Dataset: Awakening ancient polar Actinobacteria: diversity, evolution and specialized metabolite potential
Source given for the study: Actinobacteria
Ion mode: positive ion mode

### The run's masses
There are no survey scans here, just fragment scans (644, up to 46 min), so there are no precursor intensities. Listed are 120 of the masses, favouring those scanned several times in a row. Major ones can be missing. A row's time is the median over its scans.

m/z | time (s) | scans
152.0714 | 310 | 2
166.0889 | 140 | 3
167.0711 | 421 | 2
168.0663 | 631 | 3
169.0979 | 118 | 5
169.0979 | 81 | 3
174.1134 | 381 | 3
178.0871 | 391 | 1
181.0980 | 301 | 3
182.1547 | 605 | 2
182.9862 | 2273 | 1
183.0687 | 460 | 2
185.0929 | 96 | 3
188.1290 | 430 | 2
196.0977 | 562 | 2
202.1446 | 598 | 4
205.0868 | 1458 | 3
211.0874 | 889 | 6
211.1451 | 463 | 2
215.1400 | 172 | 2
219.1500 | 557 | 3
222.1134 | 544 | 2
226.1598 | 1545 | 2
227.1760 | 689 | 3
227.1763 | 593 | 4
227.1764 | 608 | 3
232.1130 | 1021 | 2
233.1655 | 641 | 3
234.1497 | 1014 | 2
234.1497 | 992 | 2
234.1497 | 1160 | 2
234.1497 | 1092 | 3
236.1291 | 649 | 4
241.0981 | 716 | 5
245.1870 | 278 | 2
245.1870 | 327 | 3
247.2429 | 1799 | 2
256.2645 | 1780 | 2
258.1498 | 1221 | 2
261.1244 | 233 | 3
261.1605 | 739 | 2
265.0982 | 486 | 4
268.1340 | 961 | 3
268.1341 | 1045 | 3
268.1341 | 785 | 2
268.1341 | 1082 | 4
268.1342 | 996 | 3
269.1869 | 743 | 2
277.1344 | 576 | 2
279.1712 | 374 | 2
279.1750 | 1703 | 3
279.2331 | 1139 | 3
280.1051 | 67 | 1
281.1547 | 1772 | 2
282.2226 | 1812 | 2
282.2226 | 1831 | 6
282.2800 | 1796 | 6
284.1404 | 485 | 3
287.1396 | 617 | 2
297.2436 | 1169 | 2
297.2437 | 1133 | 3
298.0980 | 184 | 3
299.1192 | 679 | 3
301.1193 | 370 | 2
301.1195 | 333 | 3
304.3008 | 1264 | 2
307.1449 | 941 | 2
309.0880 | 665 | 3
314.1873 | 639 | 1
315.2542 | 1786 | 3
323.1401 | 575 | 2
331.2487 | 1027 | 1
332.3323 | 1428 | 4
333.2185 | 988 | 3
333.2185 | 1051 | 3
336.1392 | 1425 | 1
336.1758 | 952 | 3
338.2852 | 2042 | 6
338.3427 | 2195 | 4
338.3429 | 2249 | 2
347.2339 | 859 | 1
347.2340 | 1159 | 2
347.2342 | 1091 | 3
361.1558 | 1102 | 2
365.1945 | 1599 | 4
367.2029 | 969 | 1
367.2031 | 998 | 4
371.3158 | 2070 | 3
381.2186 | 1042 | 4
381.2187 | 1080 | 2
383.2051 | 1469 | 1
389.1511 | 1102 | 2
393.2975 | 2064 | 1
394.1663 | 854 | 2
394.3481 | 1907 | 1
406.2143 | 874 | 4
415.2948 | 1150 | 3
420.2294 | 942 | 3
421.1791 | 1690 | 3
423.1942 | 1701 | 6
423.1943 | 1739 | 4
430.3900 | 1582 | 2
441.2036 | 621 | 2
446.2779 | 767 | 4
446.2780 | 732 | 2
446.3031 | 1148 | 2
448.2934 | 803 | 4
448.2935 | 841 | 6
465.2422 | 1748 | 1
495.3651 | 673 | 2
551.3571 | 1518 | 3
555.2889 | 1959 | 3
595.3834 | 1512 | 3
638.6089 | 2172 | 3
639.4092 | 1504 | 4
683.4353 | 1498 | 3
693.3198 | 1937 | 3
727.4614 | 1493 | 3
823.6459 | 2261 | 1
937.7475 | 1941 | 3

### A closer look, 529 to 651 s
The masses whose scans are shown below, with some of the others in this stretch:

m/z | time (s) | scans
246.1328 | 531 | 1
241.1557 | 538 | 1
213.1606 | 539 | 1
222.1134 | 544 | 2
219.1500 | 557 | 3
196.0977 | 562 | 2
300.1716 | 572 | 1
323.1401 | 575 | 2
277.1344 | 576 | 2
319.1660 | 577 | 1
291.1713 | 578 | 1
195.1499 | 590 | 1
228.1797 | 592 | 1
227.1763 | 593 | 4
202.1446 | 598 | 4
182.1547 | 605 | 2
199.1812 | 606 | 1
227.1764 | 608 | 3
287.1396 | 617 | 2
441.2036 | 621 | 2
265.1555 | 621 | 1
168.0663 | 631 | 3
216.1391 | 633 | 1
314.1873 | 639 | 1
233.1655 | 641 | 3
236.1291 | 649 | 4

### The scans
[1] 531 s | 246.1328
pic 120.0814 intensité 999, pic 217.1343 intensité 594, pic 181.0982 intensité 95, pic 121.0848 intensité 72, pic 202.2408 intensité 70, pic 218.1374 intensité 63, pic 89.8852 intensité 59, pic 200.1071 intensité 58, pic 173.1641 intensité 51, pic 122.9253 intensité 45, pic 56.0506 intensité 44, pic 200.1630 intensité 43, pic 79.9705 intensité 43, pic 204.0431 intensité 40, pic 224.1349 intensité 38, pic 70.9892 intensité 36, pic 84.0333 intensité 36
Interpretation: Tentatively cyclo(L-Phe-D-Pro), O=C1NC(Cc2ccccc2)C(=O)N2CCCC12 or a related isomer (C14H16N2O2, [M+H]+). Class: Carboxylic acids and derivatives. What was isolated is the M+1 isotope of that ion.

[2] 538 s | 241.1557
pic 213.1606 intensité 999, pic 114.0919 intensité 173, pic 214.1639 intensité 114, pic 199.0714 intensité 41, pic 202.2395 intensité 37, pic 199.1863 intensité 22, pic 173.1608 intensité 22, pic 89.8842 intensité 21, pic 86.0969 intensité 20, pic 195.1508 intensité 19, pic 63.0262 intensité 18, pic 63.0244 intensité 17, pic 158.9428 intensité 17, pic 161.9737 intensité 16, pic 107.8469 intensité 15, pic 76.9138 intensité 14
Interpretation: Losses from the precursor: CO to 213.1606. Tentative formulas, best first: C12H21N2O3+, score 0.78. Top candidate: [M+H]+ of C12H20N2O3. If C12H21N2O3+: fragments: 213.1606 C11H21N2O2+, 114.0919 C6H12NO+. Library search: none.

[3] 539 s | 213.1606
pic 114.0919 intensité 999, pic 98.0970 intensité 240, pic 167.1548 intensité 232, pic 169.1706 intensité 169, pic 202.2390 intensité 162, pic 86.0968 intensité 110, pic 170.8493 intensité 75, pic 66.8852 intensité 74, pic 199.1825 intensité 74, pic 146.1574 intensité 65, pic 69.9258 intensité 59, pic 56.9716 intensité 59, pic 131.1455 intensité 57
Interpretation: Losses from the precursor: CO2 to 169.1706, CH2O2 to 167.1548. Tentative formulas, best first: C11H21N2O2+, score 0.75. If C11H21N2O2+: assigned ions: 169.1706 C10H21N2+, 167.1548 C10H19N2+, 114.0919 C6H12NO+, 98.0970 C6H12N+, 86.0968 C5H12N+. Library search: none.

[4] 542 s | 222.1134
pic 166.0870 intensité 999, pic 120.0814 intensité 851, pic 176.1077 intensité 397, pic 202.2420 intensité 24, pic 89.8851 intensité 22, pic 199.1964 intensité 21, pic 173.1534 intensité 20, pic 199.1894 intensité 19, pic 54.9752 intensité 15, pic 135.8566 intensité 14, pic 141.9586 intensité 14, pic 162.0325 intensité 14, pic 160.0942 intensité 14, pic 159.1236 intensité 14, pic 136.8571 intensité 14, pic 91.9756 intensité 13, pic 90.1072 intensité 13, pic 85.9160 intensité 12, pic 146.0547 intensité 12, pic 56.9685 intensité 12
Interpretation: [M+H]+ of C12H15NO3, probably 3-phenyl-2-(propanoylamino)propanoic acid, CCC(=O)NC(Cc1ccccc1)C(=O)O. Class: Carboxylic acids and derivatives.
Peaks:
  120.0814: C8H10N+ phenylalanine immonium
  166.0870: C9H12NO2+ loss of C3H4O
  176.1077: C11H14NO+ loss of CH2O2
Chance of each structure for C12H15NO3 [M+H]+:
  3-phenyl-2-(propanoylamino)propanoic acid, CCC(=O)NC(Cc1ccccc1)C(=O)O: 0.74
  not listed: 0.26

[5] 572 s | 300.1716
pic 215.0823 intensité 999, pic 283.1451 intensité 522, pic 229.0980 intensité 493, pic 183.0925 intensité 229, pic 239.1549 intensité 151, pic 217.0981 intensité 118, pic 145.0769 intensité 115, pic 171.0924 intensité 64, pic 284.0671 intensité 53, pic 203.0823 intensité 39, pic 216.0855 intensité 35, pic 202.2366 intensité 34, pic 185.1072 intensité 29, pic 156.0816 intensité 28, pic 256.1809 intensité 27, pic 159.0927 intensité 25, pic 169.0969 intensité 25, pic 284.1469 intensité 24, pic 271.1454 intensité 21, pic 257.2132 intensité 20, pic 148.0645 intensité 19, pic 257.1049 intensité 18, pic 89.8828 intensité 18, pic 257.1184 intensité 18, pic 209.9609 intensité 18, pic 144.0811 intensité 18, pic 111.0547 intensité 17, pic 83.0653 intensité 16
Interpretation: C17H22N3O2+; most likely C17H21N3O2 as [M+H]+. No structure assigned.
Peaks:
  145.0769: C9H9N2+
  171.0924: C11H11N2+
  183.0925: C12H11N2+
  215.0823: C12H11N2O2+ loss of C5H11N
  217.0981: C12H13N2O2+ loss of C5H9N
  229.0980: C13H13N2O2+ loss of C4H9N
  239.1549: C16H19N2+ loss of CH3NO2
  283.1451: C17H19N2O2+ loss of NH3

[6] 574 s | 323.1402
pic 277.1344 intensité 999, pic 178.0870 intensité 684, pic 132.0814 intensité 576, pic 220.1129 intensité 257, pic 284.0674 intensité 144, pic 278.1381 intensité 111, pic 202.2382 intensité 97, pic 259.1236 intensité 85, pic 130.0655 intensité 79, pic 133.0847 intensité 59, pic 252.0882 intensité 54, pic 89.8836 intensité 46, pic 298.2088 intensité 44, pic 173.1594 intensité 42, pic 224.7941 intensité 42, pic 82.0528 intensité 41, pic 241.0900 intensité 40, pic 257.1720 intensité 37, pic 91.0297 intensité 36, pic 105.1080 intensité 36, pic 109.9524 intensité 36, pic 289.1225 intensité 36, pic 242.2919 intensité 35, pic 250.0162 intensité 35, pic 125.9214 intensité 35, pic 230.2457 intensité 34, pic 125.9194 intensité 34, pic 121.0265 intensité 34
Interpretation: C19H19N2O3+; most likely C19H18N2O3 as [M+H]+. No structure assigned. Class: Carboxylic acids and derivatives.
Peaks:
  130.0655: C9H8N+
  132.0814: C9H10N+
  178.0870: C10H12NO2+
  220.1129: C16H14N+
  259.1236: C18H15N2+ loss of CH2O2 + H2O
  277.1344: C18H17N2O+ loss of CH2O2

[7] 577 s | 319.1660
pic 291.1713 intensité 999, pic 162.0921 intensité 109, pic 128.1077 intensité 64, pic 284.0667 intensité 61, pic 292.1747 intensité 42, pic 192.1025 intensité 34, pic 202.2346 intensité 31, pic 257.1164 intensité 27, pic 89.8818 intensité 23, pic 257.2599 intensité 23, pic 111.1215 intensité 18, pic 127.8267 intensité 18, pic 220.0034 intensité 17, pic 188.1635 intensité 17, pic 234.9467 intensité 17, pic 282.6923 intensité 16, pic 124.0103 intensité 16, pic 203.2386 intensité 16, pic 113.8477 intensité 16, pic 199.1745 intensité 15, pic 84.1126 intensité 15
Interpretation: Losses from the precursor: CO to 291.1713. Fragments with one fitting formula: 128.1077 C7H14NO+. Tentative formulas, best first: C17H23N2O4+, score 0.24. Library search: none.

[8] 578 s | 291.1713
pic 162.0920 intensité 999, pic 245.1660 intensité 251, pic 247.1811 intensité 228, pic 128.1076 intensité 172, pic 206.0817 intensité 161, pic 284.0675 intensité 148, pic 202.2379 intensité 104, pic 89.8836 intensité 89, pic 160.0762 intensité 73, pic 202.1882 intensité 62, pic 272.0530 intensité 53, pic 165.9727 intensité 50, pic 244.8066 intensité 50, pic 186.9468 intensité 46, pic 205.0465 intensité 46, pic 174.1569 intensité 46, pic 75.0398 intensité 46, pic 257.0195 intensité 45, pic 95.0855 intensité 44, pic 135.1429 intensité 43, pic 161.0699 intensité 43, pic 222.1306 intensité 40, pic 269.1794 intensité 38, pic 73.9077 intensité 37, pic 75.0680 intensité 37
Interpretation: Losses from the precursor: CO2 to 247.1811, CH2O2 to 245.1660. Tentative formulas, best first: C16H23N2O3+, score 0.91. Top candidate: [M+H]+ of C16H22N2O3. If C16H23N2O3+: fragments: 247.1811 C15H23N2O+, 245.1660 C15H21N2O+, 206.0817 C11H12NO3+, 162.0920 C10H12NO+, 160.0762 C10H10NO+, 128.1076 C7H14NO+, 95.0855 C7H11+. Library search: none.

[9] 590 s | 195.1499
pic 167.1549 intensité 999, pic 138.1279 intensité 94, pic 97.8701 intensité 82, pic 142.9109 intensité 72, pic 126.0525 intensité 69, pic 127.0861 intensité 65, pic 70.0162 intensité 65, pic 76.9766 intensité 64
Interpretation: Ion formula probably C11H19N2O+. Class: Carboxylic acids and derivatives.
Peaks:
  127.0861: C6H11N2O+ loss of C5H8
  138.1279: C9H16N+ loss of C2H3NO
  167.1549: C10H19N2+ loss of CO

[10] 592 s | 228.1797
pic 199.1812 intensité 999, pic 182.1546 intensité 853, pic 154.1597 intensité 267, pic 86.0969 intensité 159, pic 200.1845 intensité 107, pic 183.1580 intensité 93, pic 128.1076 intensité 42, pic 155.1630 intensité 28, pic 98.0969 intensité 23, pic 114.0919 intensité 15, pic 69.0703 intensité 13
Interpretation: C12H23N2O2+; most likely C12H22N2O2 as [M+H]+. No structure assigned. Class: Carboxylic acids and derivatives. What was isolated is the M+1 isotope of that ion.

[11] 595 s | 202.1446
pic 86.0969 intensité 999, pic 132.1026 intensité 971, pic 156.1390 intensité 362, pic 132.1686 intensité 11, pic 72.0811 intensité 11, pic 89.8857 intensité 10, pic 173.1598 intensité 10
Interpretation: C10H20NO3+; most likely C10H19NO3 as [M+H]+. No structure assigned. Class: Carboxylic acids and derivatives.
Peaks:
  86.0969: C5H12N+
  132.1026: C6H14NO2+ loss of C4H6O
  156.1390: C9H18NO+ loss of CH2O2

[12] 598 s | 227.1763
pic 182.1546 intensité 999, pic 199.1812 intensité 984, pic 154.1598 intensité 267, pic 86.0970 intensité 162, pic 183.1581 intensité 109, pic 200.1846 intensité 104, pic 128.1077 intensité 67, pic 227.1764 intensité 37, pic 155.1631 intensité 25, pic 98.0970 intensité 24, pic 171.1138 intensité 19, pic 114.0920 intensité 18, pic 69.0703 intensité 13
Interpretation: C12H23N2O2+; most likely C12H22N2O2 as [M+H]+. No structure assigned. Class: Carboxylic acids and derivatives.
Peaks:
  86.0970: C5H12N+
  128.1077: C7H14NO+ loss of C5H9NO
  154.1598: C10H20N+ loss of C2H3NO2
  182.1546: C11H20NO+ loss of CH3NO
  199.1812: C11H23N2O+ loss of CO
  227.1764: C12H23N2O2+ (precursor)
Chance of each structure for C12H22N2O2 [M+H]+:
  Cyclo(L-leucyl-leucyl), CC(C)CC1NC(=O)C(CC(C)C)NC1=O: 0.28
  Cyclo-(Leu-Ile), CCC(C)C1N=C(O)C(CC(C)C)N=C1O: 0.14
  cyclo(L-isoleucyl-isoleucyl), CCC(C)C1NC(=O)C(C(C)CC)NC1=O: 0.07
  not listed: 0.51

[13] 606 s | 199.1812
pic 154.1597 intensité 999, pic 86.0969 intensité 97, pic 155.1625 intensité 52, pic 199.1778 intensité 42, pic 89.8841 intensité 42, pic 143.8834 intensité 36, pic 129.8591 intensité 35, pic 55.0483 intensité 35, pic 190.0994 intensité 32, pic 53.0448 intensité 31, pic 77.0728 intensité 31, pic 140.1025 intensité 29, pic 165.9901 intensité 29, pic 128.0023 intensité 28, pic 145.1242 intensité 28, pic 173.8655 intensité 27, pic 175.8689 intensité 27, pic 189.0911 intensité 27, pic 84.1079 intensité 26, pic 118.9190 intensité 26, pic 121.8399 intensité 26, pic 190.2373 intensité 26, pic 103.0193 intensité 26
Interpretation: Ion formula probably C11H23N2O+. Class: Carboxylic acids and derivatives. A better scan would help confirm this.
Peaks:
  86.0969: C5H12N+
  154.1597: C10H20N+ loss of CH3NO

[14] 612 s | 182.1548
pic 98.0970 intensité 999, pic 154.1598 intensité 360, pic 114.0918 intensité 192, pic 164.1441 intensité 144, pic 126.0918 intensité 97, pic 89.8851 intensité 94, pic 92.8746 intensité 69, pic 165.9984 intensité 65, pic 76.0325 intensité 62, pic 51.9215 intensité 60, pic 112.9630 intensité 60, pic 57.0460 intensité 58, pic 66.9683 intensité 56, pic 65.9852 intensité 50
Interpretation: C11H20NO+; most likely C11H19NO as [M+H]+. No structure assigned.
Peaks:
  98.0970: C6H12N+ loss of C5H8O
  114.0918: C6H12NO+ loss of C5H8
  126.0918: C7H12NO+ loss of C4H8
  154.1598: C10H20N+ loss of CO
  164.1441: C11H18N+ loss of H2O

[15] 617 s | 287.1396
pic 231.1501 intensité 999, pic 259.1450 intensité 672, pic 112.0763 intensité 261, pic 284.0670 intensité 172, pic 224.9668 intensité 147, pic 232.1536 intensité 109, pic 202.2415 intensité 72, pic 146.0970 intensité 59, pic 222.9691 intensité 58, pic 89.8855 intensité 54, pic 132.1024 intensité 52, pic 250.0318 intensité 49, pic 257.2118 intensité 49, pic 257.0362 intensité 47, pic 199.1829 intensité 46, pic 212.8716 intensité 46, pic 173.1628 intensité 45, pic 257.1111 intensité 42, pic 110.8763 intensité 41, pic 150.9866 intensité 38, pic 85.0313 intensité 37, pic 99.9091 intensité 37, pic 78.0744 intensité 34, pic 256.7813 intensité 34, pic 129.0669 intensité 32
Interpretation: Ion formula probably C16H19N2O3+.
Peaks:
  112.0763: C6H10NO+
  132.1024: C6H14NO2+
  146.0970: C10H12N+
  231.1501: C14H19N2O+ loss of C2O2
  259.1450: C15H19N2O2+ loss of CO

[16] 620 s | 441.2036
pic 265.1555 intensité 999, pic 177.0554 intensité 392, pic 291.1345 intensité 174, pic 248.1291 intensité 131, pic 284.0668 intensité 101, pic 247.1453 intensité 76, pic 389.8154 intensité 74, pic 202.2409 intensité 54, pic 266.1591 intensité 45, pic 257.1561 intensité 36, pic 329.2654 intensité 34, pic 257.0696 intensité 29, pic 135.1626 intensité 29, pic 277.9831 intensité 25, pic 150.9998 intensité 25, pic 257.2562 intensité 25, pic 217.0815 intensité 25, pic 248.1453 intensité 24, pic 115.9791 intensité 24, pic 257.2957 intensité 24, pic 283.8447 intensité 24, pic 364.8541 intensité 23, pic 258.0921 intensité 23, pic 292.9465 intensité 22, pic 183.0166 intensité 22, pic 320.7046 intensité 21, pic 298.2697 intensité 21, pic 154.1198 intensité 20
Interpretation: Tentatively Diferuloyl putrescine, COc1cc(C=CC(=O)NCCCCNC(=O)C=Cc2ccc(O)c(OC)c2)ccc1O (C24H28N2O6, [M+H]+). Class: Cinnamic acids and derivatives.
Peaks:
  177.0554: C10H9O3+
  247.1453: C14H19N2O2+
  248.1291: C14H18NO3+
  265.1555: C14H21N2O3+
  291.1345: C15H19N2O4+
Chance of each structure for C24H28N2O6 [M+H]+:
  Diferuloyl putrescine, COc1cc(C=CC(=O)NCCCCNC(=O)C=Cc2ccc(O)c(OC)c2)ccc1O: 0.55
  COc1ccc(C=CC(=O)NCCCCNC(=O)C=Cc2ccc(OC)c(O)c2)cc1O: 0.04
  not listed: 0.41

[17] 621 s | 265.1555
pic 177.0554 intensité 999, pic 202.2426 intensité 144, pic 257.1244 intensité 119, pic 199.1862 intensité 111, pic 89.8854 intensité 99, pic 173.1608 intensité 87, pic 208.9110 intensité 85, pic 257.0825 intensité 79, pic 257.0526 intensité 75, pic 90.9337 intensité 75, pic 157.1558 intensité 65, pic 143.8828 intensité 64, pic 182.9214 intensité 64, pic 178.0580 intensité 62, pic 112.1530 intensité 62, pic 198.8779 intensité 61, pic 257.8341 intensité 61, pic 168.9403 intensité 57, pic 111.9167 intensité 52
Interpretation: Likely Feruloylputrescine, COc1cc(C=CC(=O)NCCCCN)ccc1O or a close isomer (C14H20N2O3, [M+H]+).
Peaks:
  177.0554: C10H9O3+ loss of C4H12N2
Chance of each structure for C14H20N2O3 [M+H]+:
  Feruloylputrescine, COc1cc(C=CC(=O)NCCCCN)ccc1O: 0.38
  COc1ccc(C=CC(=O)NCCCCN)cc1O: 0.04
  not listed: 0.58

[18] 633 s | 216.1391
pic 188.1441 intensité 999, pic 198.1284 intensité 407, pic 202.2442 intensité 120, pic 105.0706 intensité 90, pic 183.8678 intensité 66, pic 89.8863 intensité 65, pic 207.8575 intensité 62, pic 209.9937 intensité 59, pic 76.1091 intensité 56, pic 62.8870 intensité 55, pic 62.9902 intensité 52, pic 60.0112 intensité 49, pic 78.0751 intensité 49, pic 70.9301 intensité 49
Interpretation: The ion is C14H18NO+.
Peaks:
  105.0706: C8H9+
  188.1441: C13H18N+ loss of CO
  198.1284: C14H16N+ loss of H2O

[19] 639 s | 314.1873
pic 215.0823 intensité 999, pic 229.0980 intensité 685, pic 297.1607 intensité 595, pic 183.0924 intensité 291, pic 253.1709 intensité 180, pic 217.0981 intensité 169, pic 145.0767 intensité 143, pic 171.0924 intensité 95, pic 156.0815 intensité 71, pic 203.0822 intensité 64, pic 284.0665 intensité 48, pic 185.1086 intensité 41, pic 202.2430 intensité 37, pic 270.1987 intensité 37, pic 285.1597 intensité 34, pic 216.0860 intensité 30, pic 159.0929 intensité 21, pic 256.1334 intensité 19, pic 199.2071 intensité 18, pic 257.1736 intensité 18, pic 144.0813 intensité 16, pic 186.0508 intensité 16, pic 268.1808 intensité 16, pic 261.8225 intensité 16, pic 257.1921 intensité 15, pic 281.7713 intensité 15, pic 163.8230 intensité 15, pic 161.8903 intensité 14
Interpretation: C18H24N3O2+ fits the precursor's mass; [M+H]+ of C18H23N3O2. Structure not assigned.
Peaks:
  145.0767: C9H9N2+
  156.0815: C11H10N+
  171.0924: C11H11N2+
  183.0924: C12H11N2+
  185.1086: C12H13N2+
  203.0822: C11H11N2O2+
  215.0823: C12H11N2O2+ loss of C6H13N
  217.0981: C12H13N2O2+ loss of C6H11N
  229.0980: C13H13N2O2+ loss of C5H11N
  253.1709: C17H21N2+ loss of CH3NO2
  297.1607: C18H21N2O2+ loss of NH3

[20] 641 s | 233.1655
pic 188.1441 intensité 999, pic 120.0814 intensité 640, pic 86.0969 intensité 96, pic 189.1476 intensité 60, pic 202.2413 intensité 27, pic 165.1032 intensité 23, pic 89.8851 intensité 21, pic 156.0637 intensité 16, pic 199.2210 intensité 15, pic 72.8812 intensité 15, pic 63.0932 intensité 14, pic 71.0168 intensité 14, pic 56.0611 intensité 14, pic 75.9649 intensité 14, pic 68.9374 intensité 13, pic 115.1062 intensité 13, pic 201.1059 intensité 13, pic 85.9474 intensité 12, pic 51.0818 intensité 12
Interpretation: The ion is C14H21N2O+. Class: Carboxylic acids and derivatives.
Peaks:
  86.0969: C5H12N+
  120.0814: C8H10N+
  188.1441: C13H18N+ loss of CH3NO

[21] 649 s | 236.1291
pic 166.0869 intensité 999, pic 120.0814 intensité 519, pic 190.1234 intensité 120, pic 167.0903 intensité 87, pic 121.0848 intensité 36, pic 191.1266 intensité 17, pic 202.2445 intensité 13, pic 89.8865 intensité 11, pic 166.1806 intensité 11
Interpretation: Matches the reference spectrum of Phe-C4:0. Formula C13H17NO3, ion [M+H]+, structure CCCC(=O)NC(Cc1ccccc1)C(=O)O.
Peaks:
  120.0814: C8H10N+ phenylalanine immonium
  166.0869: C9H12NO2+ loss of C4H6O
  190.1234: C12H16NO+ loss of CH2O2

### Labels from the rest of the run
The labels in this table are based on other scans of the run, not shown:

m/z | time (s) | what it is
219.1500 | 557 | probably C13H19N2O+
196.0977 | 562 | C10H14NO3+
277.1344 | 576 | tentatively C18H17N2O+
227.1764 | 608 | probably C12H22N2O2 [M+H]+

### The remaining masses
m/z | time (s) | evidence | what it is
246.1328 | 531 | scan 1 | perhaps an isotope peak of C14H17N2O2+
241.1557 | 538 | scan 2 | not assigned
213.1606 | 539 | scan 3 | not assigned
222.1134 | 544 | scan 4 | likely 3-phenyl-2-(propanoylamino)propanoic acid, C12H15NO3 [M+H]+
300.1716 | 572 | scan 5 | probably C17H21N3O2 [M+H]+
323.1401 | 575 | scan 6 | probably C19H18N2O3 [M+H]+
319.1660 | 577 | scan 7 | not assigned
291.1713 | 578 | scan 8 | not assigned
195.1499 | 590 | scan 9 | tentatively C11H19N2O+
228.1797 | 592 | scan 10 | perhaps an isotope peak of C12H23N2O2+
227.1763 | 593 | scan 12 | probably C12H22N2O2 [M+H]+
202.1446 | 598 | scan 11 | probably C10H19NO3 [M+H]+
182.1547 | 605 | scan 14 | probably C11H19NO [M+H]+
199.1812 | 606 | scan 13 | tentatively C11H23N2O+
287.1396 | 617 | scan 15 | tentatively C16H19N2O3+
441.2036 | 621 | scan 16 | tentatively Diferuloyl putrescine, C24H28N2O6 [M+H]+
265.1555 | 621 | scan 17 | likely Feruloylputrescine or an isomer, C14H20N2O3 [M+H]+
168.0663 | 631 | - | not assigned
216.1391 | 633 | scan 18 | C14H18NO+
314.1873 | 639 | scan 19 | probably C18H23N3O2 [M+H]+
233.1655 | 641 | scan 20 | C14H21N2O+
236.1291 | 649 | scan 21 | putatively Phe-C4:0, C13H17NO3 [M+H]+